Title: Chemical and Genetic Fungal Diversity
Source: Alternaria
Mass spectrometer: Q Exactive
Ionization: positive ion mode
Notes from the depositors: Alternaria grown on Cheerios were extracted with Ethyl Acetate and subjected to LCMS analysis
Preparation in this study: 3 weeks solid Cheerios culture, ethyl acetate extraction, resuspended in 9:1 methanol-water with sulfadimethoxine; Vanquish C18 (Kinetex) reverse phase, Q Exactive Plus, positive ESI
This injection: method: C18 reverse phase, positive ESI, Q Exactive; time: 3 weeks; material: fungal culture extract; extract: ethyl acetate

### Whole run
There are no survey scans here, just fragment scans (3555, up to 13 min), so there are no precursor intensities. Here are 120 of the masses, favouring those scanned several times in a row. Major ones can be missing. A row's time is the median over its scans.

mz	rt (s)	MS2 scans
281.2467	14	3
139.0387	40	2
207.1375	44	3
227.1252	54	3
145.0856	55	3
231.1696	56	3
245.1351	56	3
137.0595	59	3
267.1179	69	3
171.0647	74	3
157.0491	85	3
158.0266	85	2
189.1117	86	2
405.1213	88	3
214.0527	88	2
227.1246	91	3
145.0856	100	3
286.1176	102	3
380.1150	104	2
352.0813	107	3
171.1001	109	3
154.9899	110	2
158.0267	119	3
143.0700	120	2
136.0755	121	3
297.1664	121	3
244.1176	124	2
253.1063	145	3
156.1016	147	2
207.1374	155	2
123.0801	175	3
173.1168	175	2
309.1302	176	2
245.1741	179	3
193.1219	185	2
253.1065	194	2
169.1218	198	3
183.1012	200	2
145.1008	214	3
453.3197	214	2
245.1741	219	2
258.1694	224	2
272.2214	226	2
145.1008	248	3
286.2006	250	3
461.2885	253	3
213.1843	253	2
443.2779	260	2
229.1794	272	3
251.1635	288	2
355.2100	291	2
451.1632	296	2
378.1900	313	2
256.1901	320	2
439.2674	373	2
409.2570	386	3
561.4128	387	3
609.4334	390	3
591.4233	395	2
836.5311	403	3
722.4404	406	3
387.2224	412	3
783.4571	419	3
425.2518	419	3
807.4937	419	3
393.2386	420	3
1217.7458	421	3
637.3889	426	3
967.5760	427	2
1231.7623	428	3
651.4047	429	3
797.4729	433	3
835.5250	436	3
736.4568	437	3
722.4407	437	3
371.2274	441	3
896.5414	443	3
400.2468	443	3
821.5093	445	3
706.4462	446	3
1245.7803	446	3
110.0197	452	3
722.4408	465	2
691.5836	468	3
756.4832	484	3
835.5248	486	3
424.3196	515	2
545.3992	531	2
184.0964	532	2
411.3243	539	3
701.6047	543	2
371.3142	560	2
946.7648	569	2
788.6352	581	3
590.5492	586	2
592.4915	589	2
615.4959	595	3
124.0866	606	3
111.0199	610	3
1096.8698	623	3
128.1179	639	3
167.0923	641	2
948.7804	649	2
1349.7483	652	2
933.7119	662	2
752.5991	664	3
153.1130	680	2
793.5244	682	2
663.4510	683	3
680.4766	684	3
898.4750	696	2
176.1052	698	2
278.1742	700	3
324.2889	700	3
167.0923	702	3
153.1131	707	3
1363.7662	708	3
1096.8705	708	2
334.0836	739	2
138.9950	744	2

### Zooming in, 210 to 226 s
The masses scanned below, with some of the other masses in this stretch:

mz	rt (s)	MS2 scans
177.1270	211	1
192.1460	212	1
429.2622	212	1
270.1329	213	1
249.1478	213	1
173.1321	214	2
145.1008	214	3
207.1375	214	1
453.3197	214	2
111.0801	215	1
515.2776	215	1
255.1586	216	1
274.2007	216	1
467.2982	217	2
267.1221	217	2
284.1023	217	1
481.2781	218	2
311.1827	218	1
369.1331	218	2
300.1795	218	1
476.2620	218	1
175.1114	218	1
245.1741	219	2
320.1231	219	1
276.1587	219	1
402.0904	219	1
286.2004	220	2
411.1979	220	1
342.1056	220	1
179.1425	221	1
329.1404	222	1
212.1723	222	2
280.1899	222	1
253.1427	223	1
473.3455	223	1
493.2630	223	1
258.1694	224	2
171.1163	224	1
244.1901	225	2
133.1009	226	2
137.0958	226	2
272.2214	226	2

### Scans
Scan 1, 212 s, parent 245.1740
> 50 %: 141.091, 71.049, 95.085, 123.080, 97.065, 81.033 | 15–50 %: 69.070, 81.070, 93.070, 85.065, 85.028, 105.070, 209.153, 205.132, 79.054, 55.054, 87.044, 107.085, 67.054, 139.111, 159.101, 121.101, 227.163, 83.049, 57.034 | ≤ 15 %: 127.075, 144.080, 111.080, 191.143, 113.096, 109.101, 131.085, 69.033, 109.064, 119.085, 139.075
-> Likely formula C13H24O4 ([M+H]+, ion C13H25O4+).
Peaks: 227.163 C13H23O3+ (H2O lost) | 209.153 C13H21O2+ (2 H2O lost) | 191.143 C13H19O+ (3 H2O lost) | 159.101 C8H15O3+ (C5H10O lost) | 141.091 C8H13O2+ | 139.111 C9H15O+ | 131.085 C10H11+ | 127.075 C7H11O2+ | 123.080 C8H11O+ | 119.085 C9H11+ | 113.096 C7H13O+ | 111.080 C7H11O+ | 109.101 C8H13+ | 109.064 C7H9O+ | 107.085 C8H11+ | 105.070 C8H9+ | 97.065 C6H9O+ | 95.085 C7H11+ | 93.070 C7H9+ | 87.044 C4H7O2+ | 85.065 C5H9O+ | 85.028 C4H5O2+ | 83.049 C5H7O+ | 81.070 C6H9+ | 81.033 C5H5O+ | 79.054 C6H7+ | 71.049 C4H7O+ | 69.070 C5H9+ | 69.033 C4H5O+ | 67.054 C5H7+ | 57.034 C3H5O+ | 55.054 C4H7+

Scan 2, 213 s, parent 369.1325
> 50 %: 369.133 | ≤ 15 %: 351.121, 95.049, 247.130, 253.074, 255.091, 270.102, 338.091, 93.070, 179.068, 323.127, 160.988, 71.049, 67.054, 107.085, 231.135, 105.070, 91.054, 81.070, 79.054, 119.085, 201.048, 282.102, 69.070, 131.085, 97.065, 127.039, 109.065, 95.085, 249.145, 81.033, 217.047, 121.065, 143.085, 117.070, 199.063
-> Ion formula probably C21H21O6+. This spectrum alone may not be enough to confirm it.
Peaks: 369.133 C21H21O6+ (precursor) | 351.121 C21H19O5+ (H2O lost) | 323.127 C20H19O4+ (CH2O2 lost) | 270.102 C20H14O+• | 143.085 C11H11+ | 131.085 C10H11+ | 127.039 C6H7O3+ | 121.065 C8H9O+ | 119.085 C9H11+ | 117.070 C9H9+ | 109.065 C7H9O+ | 107.085 C8H11+ | 105.070 C8H9+ | 97.065 C6H9O+ | 95.085 C7H11+ | 95.049 C6H7O+ | 93.070 C7H9+ | 91.054 C7H7+ | 81.070 C6H9+ | 81.033 C5H5O+ | 79.054 C6H7+ | 71.049 C4H7O+ | 69.070 C5H9+ | 67.054 C5H7+

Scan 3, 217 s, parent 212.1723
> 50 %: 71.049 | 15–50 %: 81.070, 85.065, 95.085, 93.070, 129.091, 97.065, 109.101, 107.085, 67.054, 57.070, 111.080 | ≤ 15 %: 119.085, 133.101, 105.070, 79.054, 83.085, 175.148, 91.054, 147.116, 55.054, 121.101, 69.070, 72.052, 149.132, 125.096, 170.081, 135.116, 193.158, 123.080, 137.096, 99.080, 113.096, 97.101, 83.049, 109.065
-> Ion formula probably C13H23O2+. The selected precursor is its M+1 isotope peak.

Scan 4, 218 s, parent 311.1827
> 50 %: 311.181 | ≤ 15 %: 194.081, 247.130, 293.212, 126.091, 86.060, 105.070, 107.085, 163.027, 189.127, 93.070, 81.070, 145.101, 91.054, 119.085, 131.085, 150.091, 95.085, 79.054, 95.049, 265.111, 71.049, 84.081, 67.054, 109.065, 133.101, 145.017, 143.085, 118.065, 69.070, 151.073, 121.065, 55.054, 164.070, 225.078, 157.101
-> Small ions: 157.101 C12H13+, 150.091 C9H12NO+, 145.101 C11H13+, 143.085 C11H11+, 133.101 C10H13+, 131.085 C10H11+, 126.091 C7H12NO+, 119.085 C9H11+, 118.065 C8H8N+, 109.065 C7H9O+, 107.085 C8H11+, 105.070 C8H9+, 95.085 C7H11+, 95.049 C6H7O+, 93.070 C7H9+, 91.054 C7H7+, 86.060 C4H8NO+, 84.081 C5H10N+, 81.070 C6H9+, 79.054 C6H7+, 71.049 C4H7O+, 69.070 C5H9+, 67.054 C5H7+, 55.054 C4H7+.

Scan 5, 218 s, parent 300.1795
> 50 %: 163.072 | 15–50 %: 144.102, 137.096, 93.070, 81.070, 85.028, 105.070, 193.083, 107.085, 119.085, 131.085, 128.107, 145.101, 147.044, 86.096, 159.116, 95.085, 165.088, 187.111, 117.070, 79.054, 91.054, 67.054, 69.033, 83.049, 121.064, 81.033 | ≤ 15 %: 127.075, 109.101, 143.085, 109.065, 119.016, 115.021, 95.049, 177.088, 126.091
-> Ion formula C15H26NO5+; adduct and structure open.
Peaks: 187.111 C13H15O+ | 159.116 C12H15+ | 147.044 C9H7O2+ | 145.101 C11H13+ | 143.085 C11H11+ | 137.096 C9H13O+ | 131.085 C10H11+ | 127.075 C7H11O2+ | 121.064 C8H9O+ | 119.085 C9H11+ | 117.070 C9H9+ | 109.101 C8H13+ | 109.065 C7H9O+ | 107.085 C8H11+ | 105.070 C8H9+ | 95.085 C7H11+ | 95.049 C6H7O+ | 93.070 C7H9+ | 91.054 C7H7+ | 85.028 C4H5O2+ | 83.049 C5H7O+ | 81.070 C6H9+ | 81.033 C5H5O+ | 79.054 C6H7+ | 69.033 C4H5O+ | 67.054 C5H7+

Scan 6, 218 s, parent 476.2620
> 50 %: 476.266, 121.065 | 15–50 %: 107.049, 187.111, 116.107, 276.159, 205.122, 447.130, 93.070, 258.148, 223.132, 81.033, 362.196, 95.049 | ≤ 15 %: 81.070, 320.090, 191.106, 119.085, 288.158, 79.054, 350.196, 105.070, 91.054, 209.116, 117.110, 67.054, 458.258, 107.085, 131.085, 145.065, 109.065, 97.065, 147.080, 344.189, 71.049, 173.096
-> Tentative formulas, best first: C26H38NO7+ 0.63. Assuming C26H38NO7+: fragment formulas: 362.196 C20H28NO5+, 350.196 C19H28NO5+, 288.158 C17H22NO3+, 276.159 C16H22NO3+, 258.148 C16H20NO2+, 223.132 C13H19O3+, 209.116 C12H17O3+, 205.122 C13H17O2+, 191.106 C12H15O2+, 187.111 C13H15O+, 173.096 C12H13O+, 147.080 C10H11O+, 145.065 C10H9O+, 131.085 C10H11+, 121.065 C8H9O+, 119.085 C9H11+, 109.065 C7H9O+, 107.085 C8H11+, 107.049 C7H7O+, 105.070 C8H9+, 97.065 C6H9O+, 95.049 C6H7O+, 93.070 C7H9+, 91.054 C7H7+, 81.070 C6H9+, 81.033 C5H5O+, 79.054 C6H7+, 71.049 C4H7O+, 67.054 C5H7+.

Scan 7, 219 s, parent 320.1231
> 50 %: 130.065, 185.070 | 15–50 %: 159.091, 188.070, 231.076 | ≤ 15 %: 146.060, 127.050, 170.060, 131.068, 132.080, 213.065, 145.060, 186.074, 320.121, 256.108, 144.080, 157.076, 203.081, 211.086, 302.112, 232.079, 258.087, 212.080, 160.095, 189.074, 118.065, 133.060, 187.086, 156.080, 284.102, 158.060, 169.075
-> [M+H]+ of C15H17N3O5; a weak lead is COC(=O)NCC(=O)NC(Cc1c[nH]c2ccccc12)C(=O)O or something close to it. Likely class: Carboxylic acids and derivatives.
Peaks: 320.121 C15H18N3O5+ (precursor) | 231.076 C12H11N2O3+ (C3H7NO2 lost) | 213.065 C12H9N2O2+ | 188.070 C11H10NO2+ | 185.070 C11H9N2O+ | 170.060 C11H8NO+ | 159.091 C10H11N2+ | 146.060 C9H8NO+ | 145.060 C5H9N2O3+ | 132.080 C9H10N+ | 130.065 C9H8N+ | 127.050 C5H7N2O2+

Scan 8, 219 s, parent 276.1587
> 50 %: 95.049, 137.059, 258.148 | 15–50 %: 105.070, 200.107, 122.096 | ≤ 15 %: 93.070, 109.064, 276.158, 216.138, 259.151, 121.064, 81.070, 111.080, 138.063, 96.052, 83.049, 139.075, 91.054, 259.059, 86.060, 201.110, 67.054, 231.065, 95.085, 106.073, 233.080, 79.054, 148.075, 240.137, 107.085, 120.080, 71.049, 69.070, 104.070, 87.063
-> Ion formula C16H22NO3+; adduct and structure open.
Peaks: 276.158 C16H22NO3+ (precursor) | 258.148 C16H20NO2+ (H2O lost) | 216.138 C14H18NO+ (C2H4O2 lost) | 200.107 C13H14NO+ (C3H8O2 lost) | 137.059 C8H9O2+ | 122.096 C8H12N+ | 121.064 C8H9O+ | 111.080 C7H11O+ | 109.064 C7H9O+ | 105.070 C8H9+ | 95.049 C6H7O+ | 93.070 C7H9+ | 81.070 C6H9+

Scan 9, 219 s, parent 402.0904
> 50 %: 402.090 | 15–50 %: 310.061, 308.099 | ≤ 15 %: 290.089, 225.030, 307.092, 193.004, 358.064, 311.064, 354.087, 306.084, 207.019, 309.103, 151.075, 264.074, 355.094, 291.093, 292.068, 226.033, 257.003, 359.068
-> Likely formula C17H21N3O3S2 ([M+Na]+, ion C17H21N3NaO3S2+). Likely class: Carboxylic acids and derivatives.
Peaks: 402.090 C17H21N3NaO3S2+ (precursor) | 358.064 C15H17N3NaO2S2+ (C2H4O lost) | 354.087 C16H17N3NaO3S+ (CH4S lost) | 310.061 C14H13N3NaO2S+ (C3H8OS lost) | 308.099 C15H15N3NaO3+ (C2H6S2 lost) | 307.092 C15H19N2OS2+ (C2H2NNaO2 lost) | 264.074 C13H11N3NaO2+ | 193.004 C6H6N2NaO2S+ | 151.075 C9H11O2+
Candidates for C17H21N3O3S2 [M+Na]+, with the chance of each: CSC1(Cc2c[nH]c3ccccc23)NC(=O)C(SC)(C(C)O)NC1=O: 36% | CSC1(Cc2c[nH]c3ccccc23)N=C(O)C(CO)(SC)N(C)C1=O: 16% | CSC1(CO)NC(=O)C(Cc2c[nH]c3ccccc23)(SC)N(C)C1=O: 4% | none of these: 44%

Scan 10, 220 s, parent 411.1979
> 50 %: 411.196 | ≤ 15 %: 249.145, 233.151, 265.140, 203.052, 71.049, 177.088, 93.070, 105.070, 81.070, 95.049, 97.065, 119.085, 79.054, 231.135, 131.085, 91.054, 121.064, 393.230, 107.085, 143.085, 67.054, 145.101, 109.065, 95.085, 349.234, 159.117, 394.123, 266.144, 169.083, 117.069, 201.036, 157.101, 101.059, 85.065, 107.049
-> Likely formula C19H32O8 ([M+Na]+, ion C19H32NaO8+).
Peaks: 411.196 C19H32NaO8+ (precursor) | 265.140 C13H22NaO4+ | 249.145 C13H22NaO3+ | 233.151 C13H22NaO2+ | 231.135 C13H20NaO2+ | 203.052 C6H12NaO6+ | 201.036 C6H10NaO6+ | 177.088 C9H14NaO2+ | 169.083 C7H14NaO3+ | 159.117 C12H15+ | 157.101 C12H13+ | 145.101 C11H13+ | 143.085 C11H11+ | 131.085 C10H11+ | 121.064 C8H9O+ | 119.085 C9H11+ | 117.069 C9H9+ | 109.065 C7H9O+ | 107.085 C8H11+ | 107.049 C7H7O+ | 105.070 C8H9+ | 101.059 C5H9O2+ | 97.065 C6H9O+ | 95.085 C7H11+ | 95.049 C6H7O+ | 93.070 C7H9+ | 91.054 C7H7+ | 85.065 C5H9O+ | 81.070 C6H9+ | 79.054 C6H7+ | 71.049 C4H7O+ | 67.054 C5H7+

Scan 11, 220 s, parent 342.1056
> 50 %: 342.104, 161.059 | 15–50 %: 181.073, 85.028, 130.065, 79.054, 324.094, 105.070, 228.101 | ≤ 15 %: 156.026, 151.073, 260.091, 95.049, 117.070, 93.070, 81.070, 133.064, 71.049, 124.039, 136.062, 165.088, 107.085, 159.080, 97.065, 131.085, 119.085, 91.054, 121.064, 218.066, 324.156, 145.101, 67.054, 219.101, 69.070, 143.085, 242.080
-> Elutes with scan 7, and together they fit one molecule, C15H17N3O5, as [M+H]+ there and [M+Na]+ here. That would make the ion C15H17N3NaO5+.
Peaks: 342.104 C15H17N3NaO5+ (precursor) | 324.094 C15H15N3NaO4+ (H2O lost) | 260.091 C14H14NO4+ (CH3N2NaO lost) | 242.080 C14H12NO3+ | 228.101 C14H14NO2+ | 219.101 C13H15O3+ | 218.066 C9H11N2NaO3+• | 181.073 C10H10N2Na+ | 161.059 C10H9O2+ | 159.080 C11H11O+ | 156.026 C4H7NNaO4+ | 151.073 C7H12NaO2+ | 145.101 C11H13+ | 143.085 C11H11+ | 133.064 C9H9O+ | 131.085 C10H11+ | 130.065 C9H8N+ | 124.039 C6H6NO2+ | 121.064 C8H9O+ | 119.085 C9H11+ | 117.070 C9H9+ | 107.085 C8H11+ | 105.070 C8H9+ | 97.065 C6H9O+ | 95.049 C6H7O+ | 93.070 C7H9+ | 91.054 C7H7+ | 85.028 C4H5O2+ | 81.070 C6H9+ | 79.054 C6H7+ | 71.049 C4H7O+ | 69.070 C5H9+ | 67.054 C5H7+

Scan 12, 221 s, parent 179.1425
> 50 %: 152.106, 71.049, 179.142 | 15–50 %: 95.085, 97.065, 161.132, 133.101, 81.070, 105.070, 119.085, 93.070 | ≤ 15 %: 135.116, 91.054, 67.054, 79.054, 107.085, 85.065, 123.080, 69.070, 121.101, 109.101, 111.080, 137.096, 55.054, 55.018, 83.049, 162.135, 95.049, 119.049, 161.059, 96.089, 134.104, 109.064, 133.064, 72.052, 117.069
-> Likely formula C12H18O ([M+H]+, ion C12H19O+).
Peaks: 179.142 C12H19O+ (precursor) | 161.132 C12H17+ (H2O lost) | 135.116 C10H15+ (C2H4O lost) | 133.101 C10H13+ (C2H6O lost) | 123.080 C8H11O+ (C4H8 lost) | 119.085 C9H11+ (C3H8O lost) | 107.085 C8H11+ (C4H8O lost) | 105.070 C8H9+ (C4H10O lost) | 97.065 C6H9O+ (C6H10 lost) | 95.085 C7H11+ (C5H8O lost) | 93.070 C7H9+ (C5H10O lost) | 91.054 C7H7+ (C5H12O lost) | 85.065 C5H9O+ (C7H10 lost) | 81.070 C6H9+ (C6H10O lost) | 79.054 C6H7+ | 71.049 C4H7O+ | 69.070 C5H9+ | 67.054 C5H7+
Candidates for C12H18O [M+H]+, with the chance of each: 6-cyclohexylhexa-3,5-dien-2-one, CC(=O)C=CC=CC1CCCCC1: 26% | 1-(1,2,3,4,5,6,7,8-octahydronaphthalen-2-yl)ethanone, CC(=O)C1CCC2=C(CCCC2)C1: 4% | none of these: 70%

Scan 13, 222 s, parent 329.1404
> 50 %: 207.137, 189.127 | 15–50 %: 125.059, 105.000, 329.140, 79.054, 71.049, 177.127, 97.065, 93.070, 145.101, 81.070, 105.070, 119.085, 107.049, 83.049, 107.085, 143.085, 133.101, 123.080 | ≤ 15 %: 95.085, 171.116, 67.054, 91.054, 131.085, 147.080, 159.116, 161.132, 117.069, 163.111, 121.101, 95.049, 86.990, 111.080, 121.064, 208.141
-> Likely formula C16H24O5S ([M+H]+, ion C16H25O5S+).
Peaks: 329.140 C16H25O5S+ (precursor) | 207.137 C13H19O2+ | 189.127 C13H17O+ | 177.127 C12H17O+ | 171.116 C13H15+ | 163.111 C11H15O+ | 161.132 C12H17+ | 159.116 C12H15+ | 147.080 C10H11O+ | 145.101 C11H13+ | 143.085 C11H11+ | 133.101 C10H13+ | 131.085 C10H11+ | 125.059 C7H9O2+ | 123.080 C8H11O+ | 121.064 C8H9O+ | 119.085 C9H11+ | 117.069 C9H9+ | 111.080 C7H11O+ | 107.085 C8H11+ | 107.049 C7H7O+ | 105.070 C8H9+ | 105.000 C3H5O2S+ | 97.065 C6H9O+ | 95.085 C7H11+ | 95.049 C6H7O+ | 93.070 C7H9+ | 91.054 C7H7+ | 86.990 C3H3OS+ | 83.049 C5H7O+ | 81.070 C6H9+ | 79.054 C6H7+ | 71.049 C4H7O+ | 67.054 C5H7+

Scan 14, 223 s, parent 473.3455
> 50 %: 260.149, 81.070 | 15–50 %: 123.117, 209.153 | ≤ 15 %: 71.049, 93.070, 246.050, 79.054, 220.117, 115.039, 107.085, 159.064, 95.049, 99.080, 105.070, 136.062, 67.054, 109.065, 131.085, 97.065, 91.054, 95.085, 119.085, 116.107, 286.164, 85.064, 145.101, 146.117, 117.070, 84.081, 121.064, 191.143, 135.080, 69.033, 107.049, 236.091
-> Small ions: 146.117 C7H16NO2+, 145.101 C11H13+, 136.062 C5H6N5+, 131.085 C10H11+, 123.117 C9H15+, 121.064 C8H9O+, 119.085 C9H11+, 117.070 C9H9+, 116.107 C6H14NO+, 115.039 C5H7O3+, 109.065 C7H9O+, 107.085 C8H11+, 105.070 C8H9+, 99.080 C6H11O+, 97.065 C6H9O+, 95.085 C7H11+, 95.049 C6H7O+, 93.070 C7H9+, 91.054 C7H7+, 85.064 C5H9O+, 84.081 C5H10N+, 81.070 C6H9+, 79.054 C6H7+, 71.049 C4H7O+, 67.054 C5H7+.

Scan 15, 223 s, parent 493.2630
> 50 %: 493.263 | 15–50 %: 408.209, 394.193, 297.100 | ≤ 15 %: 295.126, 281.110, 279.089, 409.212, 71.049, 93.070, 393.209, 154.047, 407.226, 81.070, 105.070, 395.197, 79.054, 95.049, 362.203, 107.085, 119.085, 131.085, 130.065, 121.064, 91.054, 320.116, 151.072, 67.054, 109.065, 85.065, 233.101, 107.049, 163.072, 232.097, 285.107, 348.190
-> Small ions: 131.085 C10H11+, 130.065 C9H8N+, 121.064 C8H9O+, 119.085 C9H11+, 109.065 C7H9O+, 107.085 C8H11+, 107.049 C7H7O+, 105.070 C8H9+, 95.049 C6H7O+, 93.070 C7H9+, 91.054 C7H7+, 85.065 C5H9O+, 81.070 C6H9+, 79.054 C6H7+, 71.049 C4H7O+, 67.054 C5H7+.

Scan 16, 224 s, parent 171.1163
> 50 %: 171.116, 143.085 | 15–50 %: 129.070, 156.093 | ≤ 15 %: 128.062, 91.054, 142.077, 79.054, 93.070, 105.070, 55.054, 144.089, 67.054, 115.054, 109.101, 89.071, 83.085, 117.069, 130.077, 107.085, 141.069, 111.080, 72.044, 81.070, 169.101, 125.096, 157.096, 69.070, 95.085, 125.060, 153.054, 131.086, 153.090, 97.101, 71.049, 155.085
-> Ion formula C13H15+; adduct and structure open.
Peaks: 171.116 C13H15+ (precursor) | 156.093 C12H12+• | 143.085 C11H11+ (C2H4 lost) | 142.077 C11H10+• | 129.070 C10H9+ (C3H6 lost) | 128.062 C10H8+• | 115.054 C9H7+ (C4H8 lost) | 105.070 C8H9+ (C5H6 lost) | 93.070 C7H9+ (C6H6 lost) | 91.054 C7H7+ (C6H8 lost) | 83.085 C6H11+ (C7H4 lost) | 79.054 C6H7+ (C7H8 lost) | 67.054 C5H7+ | 55.054 C4H7+

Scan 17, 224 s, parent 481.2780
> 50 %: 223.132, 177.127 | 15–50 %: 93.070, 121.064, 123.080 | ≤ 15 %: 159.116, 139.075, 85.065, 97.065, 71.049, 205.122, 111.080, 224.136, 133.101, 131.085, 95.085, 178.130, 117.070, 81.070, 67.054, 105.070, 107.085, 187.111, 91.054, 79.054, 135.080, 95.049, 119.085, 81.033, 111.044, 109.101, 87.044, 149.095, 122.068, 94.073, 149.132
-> Ion formula C26H41O8+; adduct and structure open.
Peaks: 223.132 C13H19O3+ | 205.122 C13H17O2+ | 177.127 C12H17O+ | 159.116 C12H15+ | 139.075 C8H11O2+ | 133.101 C10H13+ | 131.085 C10H11+ | 123.080 C8H11O+ | 121.064 C8H9O+ | 117.070 C9H9+ | 111.080 C7H11O+ | 97.065 C6H9O+ | 95.085 C7H11+ | 93.070 C7H9+ | 85.065 C5H9O+ | 71.049 C4H7O+

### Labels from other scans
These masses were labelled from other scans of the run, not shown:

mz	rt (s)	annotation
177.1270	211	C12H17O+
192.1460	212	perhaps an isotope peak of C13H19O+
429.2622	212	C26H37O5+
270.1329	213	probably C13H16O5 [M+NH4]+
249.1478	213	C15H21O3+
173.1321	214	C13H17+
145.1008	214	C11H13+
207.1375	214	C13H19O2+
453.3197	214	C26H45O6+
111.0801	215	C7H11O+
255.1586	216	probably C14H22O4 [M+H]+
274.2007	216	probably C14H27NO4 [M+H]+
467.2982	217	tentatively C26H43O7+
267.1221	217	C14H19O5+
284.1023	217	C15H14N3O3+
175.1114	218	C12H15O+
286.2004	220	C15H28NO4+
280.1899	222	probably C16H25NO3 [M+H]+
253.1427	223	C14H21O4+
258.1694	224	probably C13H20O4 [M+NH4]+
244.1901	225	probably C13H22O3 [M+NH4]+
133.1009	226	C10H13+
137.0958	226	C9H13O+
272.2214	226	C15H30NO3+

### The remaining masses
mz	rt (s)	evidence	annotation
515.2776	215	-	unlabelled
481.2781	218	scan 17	C26H41O8+
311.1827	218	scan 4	unlabelled
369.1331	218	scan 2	tentatively C21H21O6+
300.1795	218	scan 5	C15H26NO5+
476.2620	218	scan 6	unlabelled
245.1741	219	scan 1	probably C13H24O4 [M+H]+
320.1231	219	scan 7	tentatively COC(=O)NCC(=O)NC(Cc1c[nH]c2ccccc12)C(=O)O or an isomer, C15H17N3O5 [M+H]+
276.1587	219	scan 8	C16H22NO3+
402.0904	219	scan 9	probably C17H21N3O3S2 [M+Na]+
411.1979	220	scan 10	probably C19H32O8 [M+Na]+
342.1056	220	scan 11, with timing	probably [M+Na]+ of the molecule that gives 320.1231 (tentatively COC(=O)NCC(=O)NC(Cc1c[nH]c2ccccc12)C(=O)O or an isomer)
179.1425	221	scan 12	probably C12H18O [M+H]+
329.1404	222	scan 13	probably C16H24O5S [M+H]+
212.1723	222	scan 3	perhaps an isotope peak of C13H23O2+
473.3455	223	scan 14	unlabelled
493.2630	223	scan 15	unlabelled
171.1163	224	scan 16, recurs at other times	C13H15+ (perhaps background, or a peak's tail)

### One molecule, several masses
- At 219 s, 2 masses probably come from one molecule, tentatively COC(=O)NCC(=O)NC(Cc1c[nH]c2ccccc12)C(=O)O or an isomer (C15H17N3O5): 320.1231 [M+H]+ and 342.1056 [M+Na]+.